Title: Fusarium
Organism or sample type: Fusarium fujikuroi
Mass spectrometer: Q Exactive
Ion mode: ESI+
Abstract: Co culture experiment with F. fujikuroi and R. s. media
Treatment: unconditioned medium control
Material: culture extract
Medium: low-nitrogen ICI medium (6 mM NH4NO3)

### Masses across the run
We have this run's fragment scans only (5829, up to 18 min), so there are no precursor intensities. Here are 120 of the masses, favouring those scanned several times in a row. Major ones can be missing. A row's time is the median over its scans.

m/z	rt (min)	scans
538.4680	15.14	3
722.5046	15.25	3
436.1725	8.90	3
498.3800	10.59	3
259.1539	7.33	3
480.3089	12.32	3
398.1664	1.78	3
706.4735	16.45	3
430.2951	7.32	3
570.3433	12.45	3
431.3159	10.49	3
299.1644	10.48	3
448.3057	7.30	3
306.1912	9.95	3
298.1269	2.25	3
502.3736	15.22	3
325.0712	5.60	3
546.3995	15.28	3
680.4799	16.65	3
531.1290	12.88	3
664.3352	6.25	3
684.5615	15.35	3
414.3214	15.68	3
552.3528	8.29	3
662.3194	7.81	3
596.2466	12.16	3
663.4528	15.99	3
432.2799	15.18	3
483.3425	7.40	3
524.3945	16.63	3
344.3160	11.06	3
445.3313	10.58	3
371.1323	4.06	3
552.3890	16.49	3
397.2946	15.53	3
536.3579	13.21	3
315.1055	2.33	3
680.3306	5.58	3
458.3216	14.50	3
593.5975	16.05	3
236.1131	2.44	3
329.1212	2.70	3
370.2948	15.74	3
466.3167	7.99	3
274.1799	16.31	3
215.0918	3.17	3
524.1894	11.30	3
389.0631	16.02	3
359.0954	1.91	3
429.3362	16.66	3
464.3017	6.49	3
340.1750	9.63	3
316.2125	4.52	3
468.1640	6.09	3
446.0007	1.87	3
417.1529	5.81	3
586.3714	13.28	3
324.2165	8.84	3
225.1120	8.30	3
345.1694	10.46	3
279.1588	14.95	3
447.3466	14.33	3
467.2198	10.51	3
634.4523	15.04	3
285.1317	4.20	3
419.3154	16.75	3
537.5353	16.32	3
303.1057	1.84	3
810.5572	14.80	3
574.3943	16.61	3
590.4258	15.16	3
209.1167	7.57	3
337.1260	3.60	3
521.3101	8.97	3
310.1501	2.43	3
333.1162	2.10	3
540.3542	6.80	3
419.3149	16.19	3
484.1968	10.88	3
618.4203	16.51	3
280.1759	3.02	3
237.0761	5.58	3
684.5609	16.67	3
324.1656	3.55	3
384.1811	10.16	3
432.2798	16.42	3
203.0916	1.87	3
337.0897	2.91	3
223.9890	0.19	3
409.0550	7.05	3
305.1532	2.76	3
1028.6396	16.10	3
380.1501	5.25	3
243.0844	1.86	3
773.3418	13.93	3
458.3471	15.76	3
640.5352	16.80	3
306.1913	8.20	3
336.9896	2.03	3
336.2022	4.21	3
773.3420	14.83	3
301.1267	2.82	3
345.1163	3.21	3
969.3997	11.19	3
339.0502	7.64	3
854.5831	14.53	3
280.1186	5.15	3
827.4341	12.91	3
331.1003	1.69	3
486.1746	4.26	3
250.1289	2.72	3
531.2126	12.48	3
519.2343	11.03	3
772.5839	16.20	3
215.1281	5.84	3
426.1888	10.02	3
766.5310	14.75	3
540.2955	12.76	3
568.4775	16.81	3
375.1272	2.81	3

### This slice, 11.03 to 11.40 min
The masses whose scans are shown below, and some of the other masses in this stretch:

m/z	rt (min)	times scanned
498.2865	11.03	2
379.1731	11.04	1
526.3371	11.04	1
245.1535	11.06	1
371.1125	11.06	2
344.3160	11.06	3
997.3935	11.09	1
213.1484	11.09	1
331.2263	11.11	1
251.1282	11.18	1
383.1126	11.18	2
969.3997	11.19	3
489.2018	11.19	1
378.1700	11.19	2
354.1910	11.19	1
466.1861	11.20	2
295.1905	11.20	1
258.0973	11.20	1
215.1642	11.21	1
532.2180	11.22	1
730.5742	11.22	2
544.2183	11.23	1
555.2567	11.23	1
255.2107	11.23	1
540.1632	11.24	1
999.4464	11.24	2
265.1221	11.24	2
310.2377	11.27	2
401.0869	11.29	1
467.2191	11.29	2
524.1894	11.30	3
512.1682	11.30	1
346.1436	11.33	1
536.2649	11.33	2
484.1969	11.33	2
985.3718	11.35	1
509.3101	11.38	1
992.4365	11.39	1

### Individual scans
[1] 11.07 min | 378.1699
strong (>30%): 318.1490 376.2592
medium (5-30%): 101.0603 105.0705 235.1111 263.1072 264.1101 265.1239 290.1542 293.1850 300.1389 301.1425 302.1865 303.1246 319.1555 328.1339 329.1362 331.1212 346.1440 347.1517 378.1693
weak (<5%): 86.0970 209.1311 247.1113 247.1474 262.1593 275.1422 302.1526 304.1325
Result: Ion formula probably C23H24NO4+. (p = 0.79).
Fragment ions:
  86.0970 = C5H12N+
  101.0603 = C5H9O2+
  105.0705 = C8H9+
  262.1593 = C19H20N+
  263.1072 = C18H15O2+
  265.1239 = C18H17O2+
  290.1542 = C20H20NO+
  300.1389 = C21H18NO+
  318.1490 = C21H20NO2+
  328.1339 = C22H18NO2+
  331.1212 = C21H17NO3+•
  346.1440 = C22H20NO3+
  378.1693 = C23H24NO4+ (precursor)

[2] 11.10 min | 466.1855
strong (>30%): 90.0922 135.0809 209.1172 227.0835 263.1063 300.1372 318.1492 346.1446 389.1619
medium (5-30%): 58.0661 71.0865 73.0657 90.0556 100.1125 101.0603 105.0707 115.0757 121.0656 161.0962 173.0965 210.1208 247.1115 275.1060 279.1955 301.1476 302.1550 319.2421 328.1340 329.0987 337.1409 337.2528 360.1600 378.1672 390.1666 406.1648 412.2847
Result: Ion formula probably C26H28NO7+. (p = 0.61).
Fragment ions:
  58.0661 = C3H8N+
  71.0865 = C5H11+
  73.0657 = C4H9O+
  90.0556 = C3H8NO2+
  90.0922 = C4H12NO+
  100.1125 = C6H14N+
  101.0603 = C5H9O2+
  105.0707 = C8H9+
  115.0757 = C6H11O2+
  121.0656 = C8H9O+
  135.0809 = C9H11O+
  161.0962 = C11H13O+
  173.0965 = C12H13O+
  209.1172 = C12H17O3+
  247.1115 = C18H15O+
  263.1063 = C18H15O2+
  300.1372 = C18H20O4+•
  301.1476 = C21H19NO+•
  302.1550 = C21H20NO+
  318.1492 = C21H20NO2+
  328.1340 = C22H18NO2+
  346.1446 = C22H20NO3+
  360.1600 = C23H22NO3+
  389.1619 = C21H25O7+
  406.1648 = C24H24NO5+

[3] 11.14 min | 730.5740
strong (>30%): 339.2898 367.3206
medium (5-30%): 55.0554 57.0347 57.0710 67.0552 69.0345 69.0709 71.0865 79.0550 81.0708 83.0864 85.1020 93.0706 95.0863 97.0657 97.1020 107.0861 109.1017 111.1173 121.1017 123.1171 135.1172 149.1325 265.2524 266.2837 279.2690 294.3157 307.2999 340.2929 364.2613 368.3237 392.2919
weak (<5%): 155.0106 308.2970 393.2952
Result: The ion is C41H81NO7P+. (p = 1.00). Likely class: Glycerophospholipids.
Fragment ions:
  57.0710 = C4H9+
  67.0552 = C5H7+
  69.0345 = C4H5O+
  69.0709 = C5H9+
  71.0865 = C5H11+
  79.0550 = C6H7+
  81.0708 = C6H9+
  83.0864 = C6H11+
  85.1020 = C6H13+
  93.0706 = C7H9+
  95.0863 = C7H11+
  97.0657 = C6H9O+
  97.1020 = C7H13+
  107.0861 = C8H11+
  109.1017 = C8H13+
  111.1173 = C8H15+
  121.1017 = C9H13+
  123.1171 = C9H15+
  135.1172 = C10H15+
  149.1325 = C11H17+
  155.0106 = C3H8O5P+
  265.2524 = C18H33O+
  279.2690 = C19H35O+
  294.3157 = C20H40N+
  307.2999 = C21H39O+
  308.2970 = C20H38NO+
  339.2898 = C21H39O3+
  364.2613 = C18H39NO4P+
  367.3206 = C23H43O3+
  392.2919 = C20H43NO4P+

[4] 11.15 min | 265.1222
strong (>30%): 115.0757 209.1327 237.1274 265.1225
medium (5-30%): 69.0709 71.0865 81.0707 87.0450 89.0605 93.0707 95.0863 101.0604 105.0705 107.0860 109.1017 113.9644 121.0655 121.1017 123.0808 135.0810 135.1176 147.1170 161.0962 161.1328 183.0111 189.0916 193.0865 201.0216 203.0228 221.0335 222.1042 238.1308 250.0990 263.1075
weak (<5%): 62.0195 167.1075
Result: The ion is C18H17O2+. May be an in-source fragment. (p = 0.99).
Fragment ions:
  69.0709 = C5H9+
  81.0707 = C6H9+
  87.0450 = C4H7O2+
  93.0707 = C7H9+
  95.0863 = C7H11+
  101.0604 = C5H9O2+
  105.0705 = C8H9+
  107.0860 = C8H11+
  115.0757 = C6H11O2+
  121.0655 = C8H9O+
  123.0808 = C8H11O+
  135.0810 = C9H11O+
  161.0962 = C11H13O+
  189.0916 = C12H13O2+
  209.1327 = C16H17+
  222.1042 = C16H14O+•
  237.1274 = C17H17O+
  250.0990 = C17H14O2+•
  265.1225 = C18H17O2+ (precursor)

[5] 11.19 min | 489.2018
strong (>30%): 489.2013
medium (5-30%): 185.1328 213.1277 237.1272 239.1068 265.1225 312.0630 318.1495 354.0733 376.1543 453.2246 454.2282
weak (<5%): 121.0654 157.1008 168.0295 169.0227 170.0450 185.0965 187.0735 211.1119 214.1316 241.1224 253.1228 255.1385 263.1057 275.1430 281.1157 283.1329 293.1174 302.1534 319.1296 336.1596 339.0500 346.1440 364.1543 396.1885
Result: By mass alone: 121.0654 C8H9O+.

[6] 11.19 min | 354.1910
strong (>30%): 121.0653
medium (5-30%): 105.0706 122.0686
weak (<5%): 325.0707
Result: Ion formula probably C18H28NO6+. The call may need more than this one scan. (p = 0.71).
Fragment ions:
  105.0706 = C8H9+
  121.0653 = C8H9O+

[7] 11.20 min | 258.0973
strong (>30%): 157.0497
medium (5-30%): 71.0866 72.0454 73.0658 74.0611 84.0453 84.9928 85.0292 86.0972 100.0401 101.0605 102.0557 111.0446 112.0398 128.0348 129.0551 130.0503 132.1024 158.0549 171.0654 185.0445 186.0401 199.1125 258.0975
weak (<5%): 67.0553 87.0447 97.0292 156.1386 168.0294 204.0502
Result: Formula candidates: C11H16NO6+ 0.89. The first would be C11H15NO6 as [M+H]+. Assuming C11H16NO6+: peaks explained: 204.0502 C7H10NO6+, 186.0401 C7H8NO5+, 185.0445 C8H9O5+, 171.0654 C8H11O4+, 157.0497 C7H9O4+, 130.0503 C5H8NO3+, 129.0551 C6H9O3+, 128.0348 C5H6NO3+, 112.0398 C5H6NO2+, 111.0446 C6H7O2+, 102.0557 C4H8NO2+, 101.0605 C5H9O2+, 100.0401 C4H6NO2+, 97.0292 C5H5O2+, 86.0972 C5H12N+, 85.0292 C4H5O2+, 84.9928 C3HO3+, 84.0453 C4H6NO+, 74.0611 C3H8NO+, 73.0658 C4H9O+, 72.0454 C3H6NO+, 71.0866 C5H11+. Neutral losses: C5H7NO3 to 129.0551, C6H10O4 to 112.0398.

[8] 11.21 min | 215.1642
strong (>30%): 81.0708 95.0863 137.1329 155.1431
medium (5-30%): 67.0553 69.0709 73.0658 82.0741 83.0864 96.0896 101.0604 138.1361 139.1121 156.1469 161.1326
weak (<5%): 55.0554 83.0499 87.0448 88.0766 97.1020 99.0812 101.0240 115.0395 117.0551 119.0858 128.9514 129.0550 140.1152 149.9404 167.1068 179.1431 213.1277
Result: C12H23O3+; most likely C12H22O3 as [M+H]+. No structure assigned. (p = 0.93).
Fragment ions:
  67.0553 = C5H7+
  69.0709 = C5H9+
  73.0658 = C4H9O+
  81.0708 = C6H9+
  83.0499 = C5H7O+
  83.0864 = C6H11+
  87.0448 = C4H7O2+
  95.0863 = C7H11+
  97.1020 = C7H13+
  101.0240 = C4H5O3+
  101.0604 = C5H9O2+
  117.0551 = C5H9O3+
  137.1329 = C10H17+
  139.1121 = C9H15O+
  155.1431 = C10H19O+
  161.1326 = C12H17+
  179.1431 = C12H19O+

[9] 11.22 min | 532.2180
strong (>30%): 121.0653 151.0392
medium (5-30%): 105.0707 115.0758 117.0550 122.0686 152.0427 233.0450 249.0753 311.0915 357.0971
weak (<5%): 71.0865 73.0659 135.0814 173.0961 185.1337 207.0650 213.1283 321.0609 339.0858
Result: Formula candidates: C27H34NO10+ 0.73. Assuming C27H34NO10+: fragments: 357.0971 C19H17O7+, 339.0858 C19H15O6+, 311.0915 C18H15O5+, 249.0753 C13H13O5+, 233.0450 C12H9O5+, 151.0392 C8H7O3+, 121.0653 C8H9O+, 117.0550 C5H9O3+, 115.0758 C6H11O2+, 105.0707 C8H9+.

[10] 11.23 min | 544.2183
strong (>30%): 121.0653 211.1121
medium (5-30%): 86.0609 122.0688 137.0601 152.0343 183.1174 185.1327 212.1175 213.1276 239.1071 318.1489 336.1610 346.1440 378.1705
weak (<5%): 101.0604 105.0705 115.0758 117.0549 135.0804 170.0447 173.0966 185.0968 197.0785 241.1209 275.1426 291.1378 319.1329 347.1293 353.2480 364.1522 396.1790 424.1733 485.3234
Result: Formula candidates: C28H34NO10+ 0.75. Assuming C28H34NO10+: assigned product ions: 378.1705 C23H24NO4+, 346.1440 C22H20NO3+, 336.1610 C21H22NO3+, 319.1329 C21H19O3+, 318.1489 C21H20NO2+, 275.1426 C20H19O+, 239.1071 C16H15O2+, 213.1276 C15H17O+, 211.1121 C15H15O+, 185.1327 C14H17+, 183.1174 C14H15+, 173.0966 C12H13O+, 170.0447 C7H8NO4+, 152.0343 C7H6NO3+, 137.0601 C8H9O2+, 135.0804 C9H11O+, 121.0653 C8H9O+, 117.0549 C5H9O3+, 115.0758 C6H11O2+, 86.0609 C4H8NO+.

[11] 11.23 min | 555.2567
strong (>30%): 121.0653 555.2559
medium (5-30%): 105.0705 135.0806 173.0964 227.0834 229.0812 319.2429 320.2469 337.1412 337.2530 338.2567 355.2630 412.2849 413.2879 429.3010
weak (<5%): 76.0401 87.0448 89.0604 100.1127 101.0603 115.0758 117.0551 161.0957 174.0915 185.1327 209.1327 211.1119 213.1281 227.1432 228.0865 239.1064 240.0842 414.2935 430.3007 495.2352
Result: C29H40NaO9+; most likely C29H40O9 as [M+Na]+. No structure assigned. (p = 0.82).
Fragment ions:
  87.0448 = C4H7O2+
  89.0604 = C4H9O2+
  101.0603 = C5H9O2+
  105.0705 = C8H9+
  115.0758 = C6H11O2+
  117.0551 = C5H9O3+
  121.0653 = C8H9O+
  135.0806 = C9H11O+
  161.0957 = C11H13O+
  173.0964 = C12H13O+
  185.1327 = C14H17+
  209.1327 = C16H17+
  211.1119 = C15H15O+
  213.1281 = C15H17O+
  227.1432 = C16H19O+
  239.1064 = C16H15O2+
  319.2429 = C24H31+
  337.1412 = C19H22NaO4+
  337.2530 = C24H33O+
  495.2352 = C27H36NaO7+
  555.2559 = C29H40NaO9+ (precursor)

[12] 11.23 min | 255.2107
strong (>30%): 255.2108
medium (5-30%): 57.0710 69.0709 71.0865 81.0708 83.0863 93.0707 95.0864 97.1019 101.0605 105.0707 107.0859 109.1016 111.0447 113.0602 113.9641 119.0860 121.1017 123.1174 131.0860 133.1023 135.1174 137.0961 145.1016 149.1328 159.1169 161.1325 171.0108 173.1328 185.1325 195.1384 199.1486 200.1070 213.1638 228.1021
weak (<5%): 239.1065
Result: Ion formula probably C19H27+. (p = 0.68).
Fragment ions:
  57.0710 = C4H9+
  69.0709 = C5H9+
  71.0865 = C5H11+
  81.0708 = C6H9+
  83.0863 = C6H11+
  93.0707 = C7H9+
  95.0864 = C7H11+
  97.1019 = C7H13+
  105.0707 = C8H9+
  107.0859 = C8H11+
  109.1016 = C8H13+
  119.0860 = C9H11+
  121.1017 = C9H13+
  123.1174 = C9H15+
  131.0860 = C10H11+
  133.1023 = C10H13+
  135.1174 = C10H15+
  145.1016 = C11H13+
  149.1328 = C11H17+
  159.1169 = C12H15+
  161.1325 = C12H17+
  173.1328 = C13H17+
  185.1325 = C14H17+
  199.1486 = C15H19+
  213.1638 = C16H21+
  255.2108 = C19H27+ (precursor)

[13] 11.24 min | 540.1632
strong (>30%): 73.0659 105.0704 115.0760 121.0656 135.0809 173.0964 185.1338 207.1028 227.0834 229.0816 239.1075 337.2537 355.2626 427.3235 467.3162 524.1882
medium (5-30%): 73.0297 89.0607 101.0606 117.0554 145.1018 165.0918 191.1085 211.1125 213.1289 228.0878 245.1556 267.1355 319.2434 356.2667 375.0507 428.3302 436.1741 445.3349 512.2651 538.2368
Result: C26H31KNO9+; most likely C26H31NO9 as [M+K]+. No structure assigned. Another ion of the same compound would help confirm this. (p = 0.89).
Fragment ions:
  73.0659 = C4H9O+
  89.0607 = C4H9O2+
  101.0606 = C5H9O2+
  105.0704 = C8H9+
  115.0760 = C6H11O2+
  117.0554 = C5H9O3+
  121.0656 = C8H9O+
  135.0809 = C9H11O+
  145.1018 = C11H13+
  165.0918 = C10H13O2+
  173.0964 = C12H13O+
  185.1338 = C14H17+
  207.1028 = C12H15O3+
  211.1125 = C15H15O+
  213.1289 = C15H17O+
  227.0834 = C13H16KO+
  239.1075 = C16H15O2+
  267.1355 = C13H24KO3+

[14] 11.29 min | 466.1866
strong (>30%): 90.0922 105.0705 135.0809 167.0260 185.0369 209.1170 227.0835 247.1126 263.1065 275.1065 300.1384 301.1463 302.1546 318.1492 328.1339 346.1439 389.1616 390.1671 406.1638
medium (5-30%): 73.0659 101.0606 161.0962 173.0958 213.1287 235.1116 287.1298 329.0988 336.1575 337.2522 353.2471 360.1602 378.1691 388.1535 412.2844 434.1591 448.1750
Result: Ion formula probably C26H28NO7+. Another ion of the same compound would help confirm this. (p = 0.83).
Fragment ions:
  73.0659 = C4H9O+
  90.0922 = C4H12NO+
  101.0606 = C5H9O2+
  105.0705 = C8H9+
  135.0809 = C9H11O+
  161.0962 = C11H13O+
  173.0958 = C12H13O+
  209.1170 = C12H17O3+
  213.1287 = C15H17O+
  235.1116 = C17H15O+
  247.1126 = C18H15O+
  263.1065 = C18H15O2+
  275.1065 = C19H15O2+
  287.1298 = C17H19O4+
  300.1384 = C21H18NO+
  301.1463 = C21H19NO+•
  302.1546 = C21H20NO+
  318.1492 = C21H20NO2+
  328.1339 = C22H18NO2+
  336.1575 = C18H24O6+•
  346.1439 = C22H20NO3+
  360.1602 = C23H22NO3+
  388.1535 = C21H24O7+•
  389.1616 = C21H25O7+
  434.1591 = C25H24NO6+
  448.1750 = C26H26NO6+

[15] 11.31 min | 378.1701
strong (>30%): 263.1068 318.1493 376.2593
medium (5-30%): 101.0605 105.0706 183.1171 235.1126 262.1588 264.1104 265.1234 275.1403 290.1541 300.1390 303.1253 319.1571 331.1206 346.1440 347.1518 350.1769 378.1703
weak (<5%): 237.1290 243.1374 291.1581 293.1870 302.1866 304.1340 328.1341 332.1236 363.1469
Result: Ion formula probably C23H24NO4+. (p = 0.79).
Fragment ions:
  101.0605 = C5H9O2+
  105.0706 = C8H9+
  183.1171 = C14H15+
  235.1126 = C17H15O+
  237.1290 = C17H17O+
  262.1588 = C19H20N+
  263.1068 = C18H15O2+
  265.1234 = C18H17O2+
  290.1541 = C20H20NO+
  300.1390 = C21H18NO+
  303.1253 = C20H17NO2+•
  304.1340 = C20H18NO2+
  318.1493 = C21H20NO2+
  319.1571 = C21H21NO2+•
  331.1206 = C21H17NO3+•
  346.1440 = C22H20NO3+
  350.1769 = C22H24NO3+
  378.1703 = C23H24NO4+ (precursor)

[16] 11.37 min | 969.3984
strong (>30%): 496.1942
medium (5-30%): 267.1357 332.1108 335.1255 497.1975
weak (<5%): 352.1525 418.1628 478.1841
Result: Ion formula probably C50H62N2NaO16+. (p = 0.85).
Fragment ions:
  332.1108 = C15H19NNaO6+
  352.1525 = C19H23NNaO4+
  418.1628 = C23H25NNaO5+

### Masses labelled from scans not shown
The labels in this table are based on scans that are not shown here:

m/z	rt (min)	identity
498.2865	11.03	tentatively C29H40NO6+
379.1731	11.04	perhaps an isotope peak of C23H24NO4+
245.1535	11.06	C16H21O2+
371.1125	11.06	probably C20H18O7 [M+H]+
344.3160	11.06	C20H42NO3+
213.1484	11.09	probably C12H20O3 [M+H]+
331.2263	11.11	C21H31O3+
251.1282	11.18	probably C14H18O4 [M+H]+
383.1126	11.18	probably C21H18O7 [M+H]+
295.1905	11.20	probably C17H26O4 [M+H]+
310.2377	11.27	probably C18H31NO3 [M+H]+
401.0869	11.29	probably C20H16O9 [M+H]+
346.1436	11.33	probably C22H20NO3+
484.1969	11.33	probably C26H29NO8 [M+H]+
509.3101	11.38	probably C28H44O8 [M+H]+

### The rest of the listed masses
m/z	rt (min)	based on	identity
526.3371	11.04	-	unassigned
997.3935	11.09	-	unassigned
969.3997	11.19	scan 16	tentatively C50H62N2NaO16+
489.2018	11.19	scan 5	unassigned
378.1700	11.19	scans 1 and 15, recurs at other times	tentatively C23H24NO4+ (perhaps background, or a peak's tail)
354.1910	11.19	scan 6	tentatively C18H28NO6+
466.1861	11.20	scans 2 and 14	tentatively C26H28NO7+
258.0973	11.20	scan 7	unassigned
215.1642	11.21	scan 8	probably C12H22O3 [M+H]+
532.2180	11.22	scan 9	unassigned
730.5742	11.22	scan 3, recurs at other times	C41H81NO7P+ (perhaps background, or a peak's tail)
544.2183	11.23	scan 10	unassigned
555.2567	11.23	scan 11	probably C29H40O9 [M+Na]+
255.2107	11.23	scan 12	tentatively C19H27+
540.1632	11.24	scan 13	probably C26H31NO9 [M+K]+
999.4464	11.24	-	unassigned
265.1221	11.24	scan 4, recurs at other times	C18H17O2+ (perhaps background, or a peak's tail)
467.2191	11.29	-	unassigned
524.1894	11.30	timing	probably [M+Na]+ of the molecule that gives 540.1632 (C26H31NO9)
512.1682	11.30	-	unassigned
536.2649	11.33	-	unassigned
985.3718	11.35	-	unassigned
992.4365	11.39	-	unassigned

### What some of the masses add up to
- At 11.24 min, 2 masses probably come from one molecule, C26H31NO9: 540.1632 [M+K]+ and 524.1894 [M+Na]+.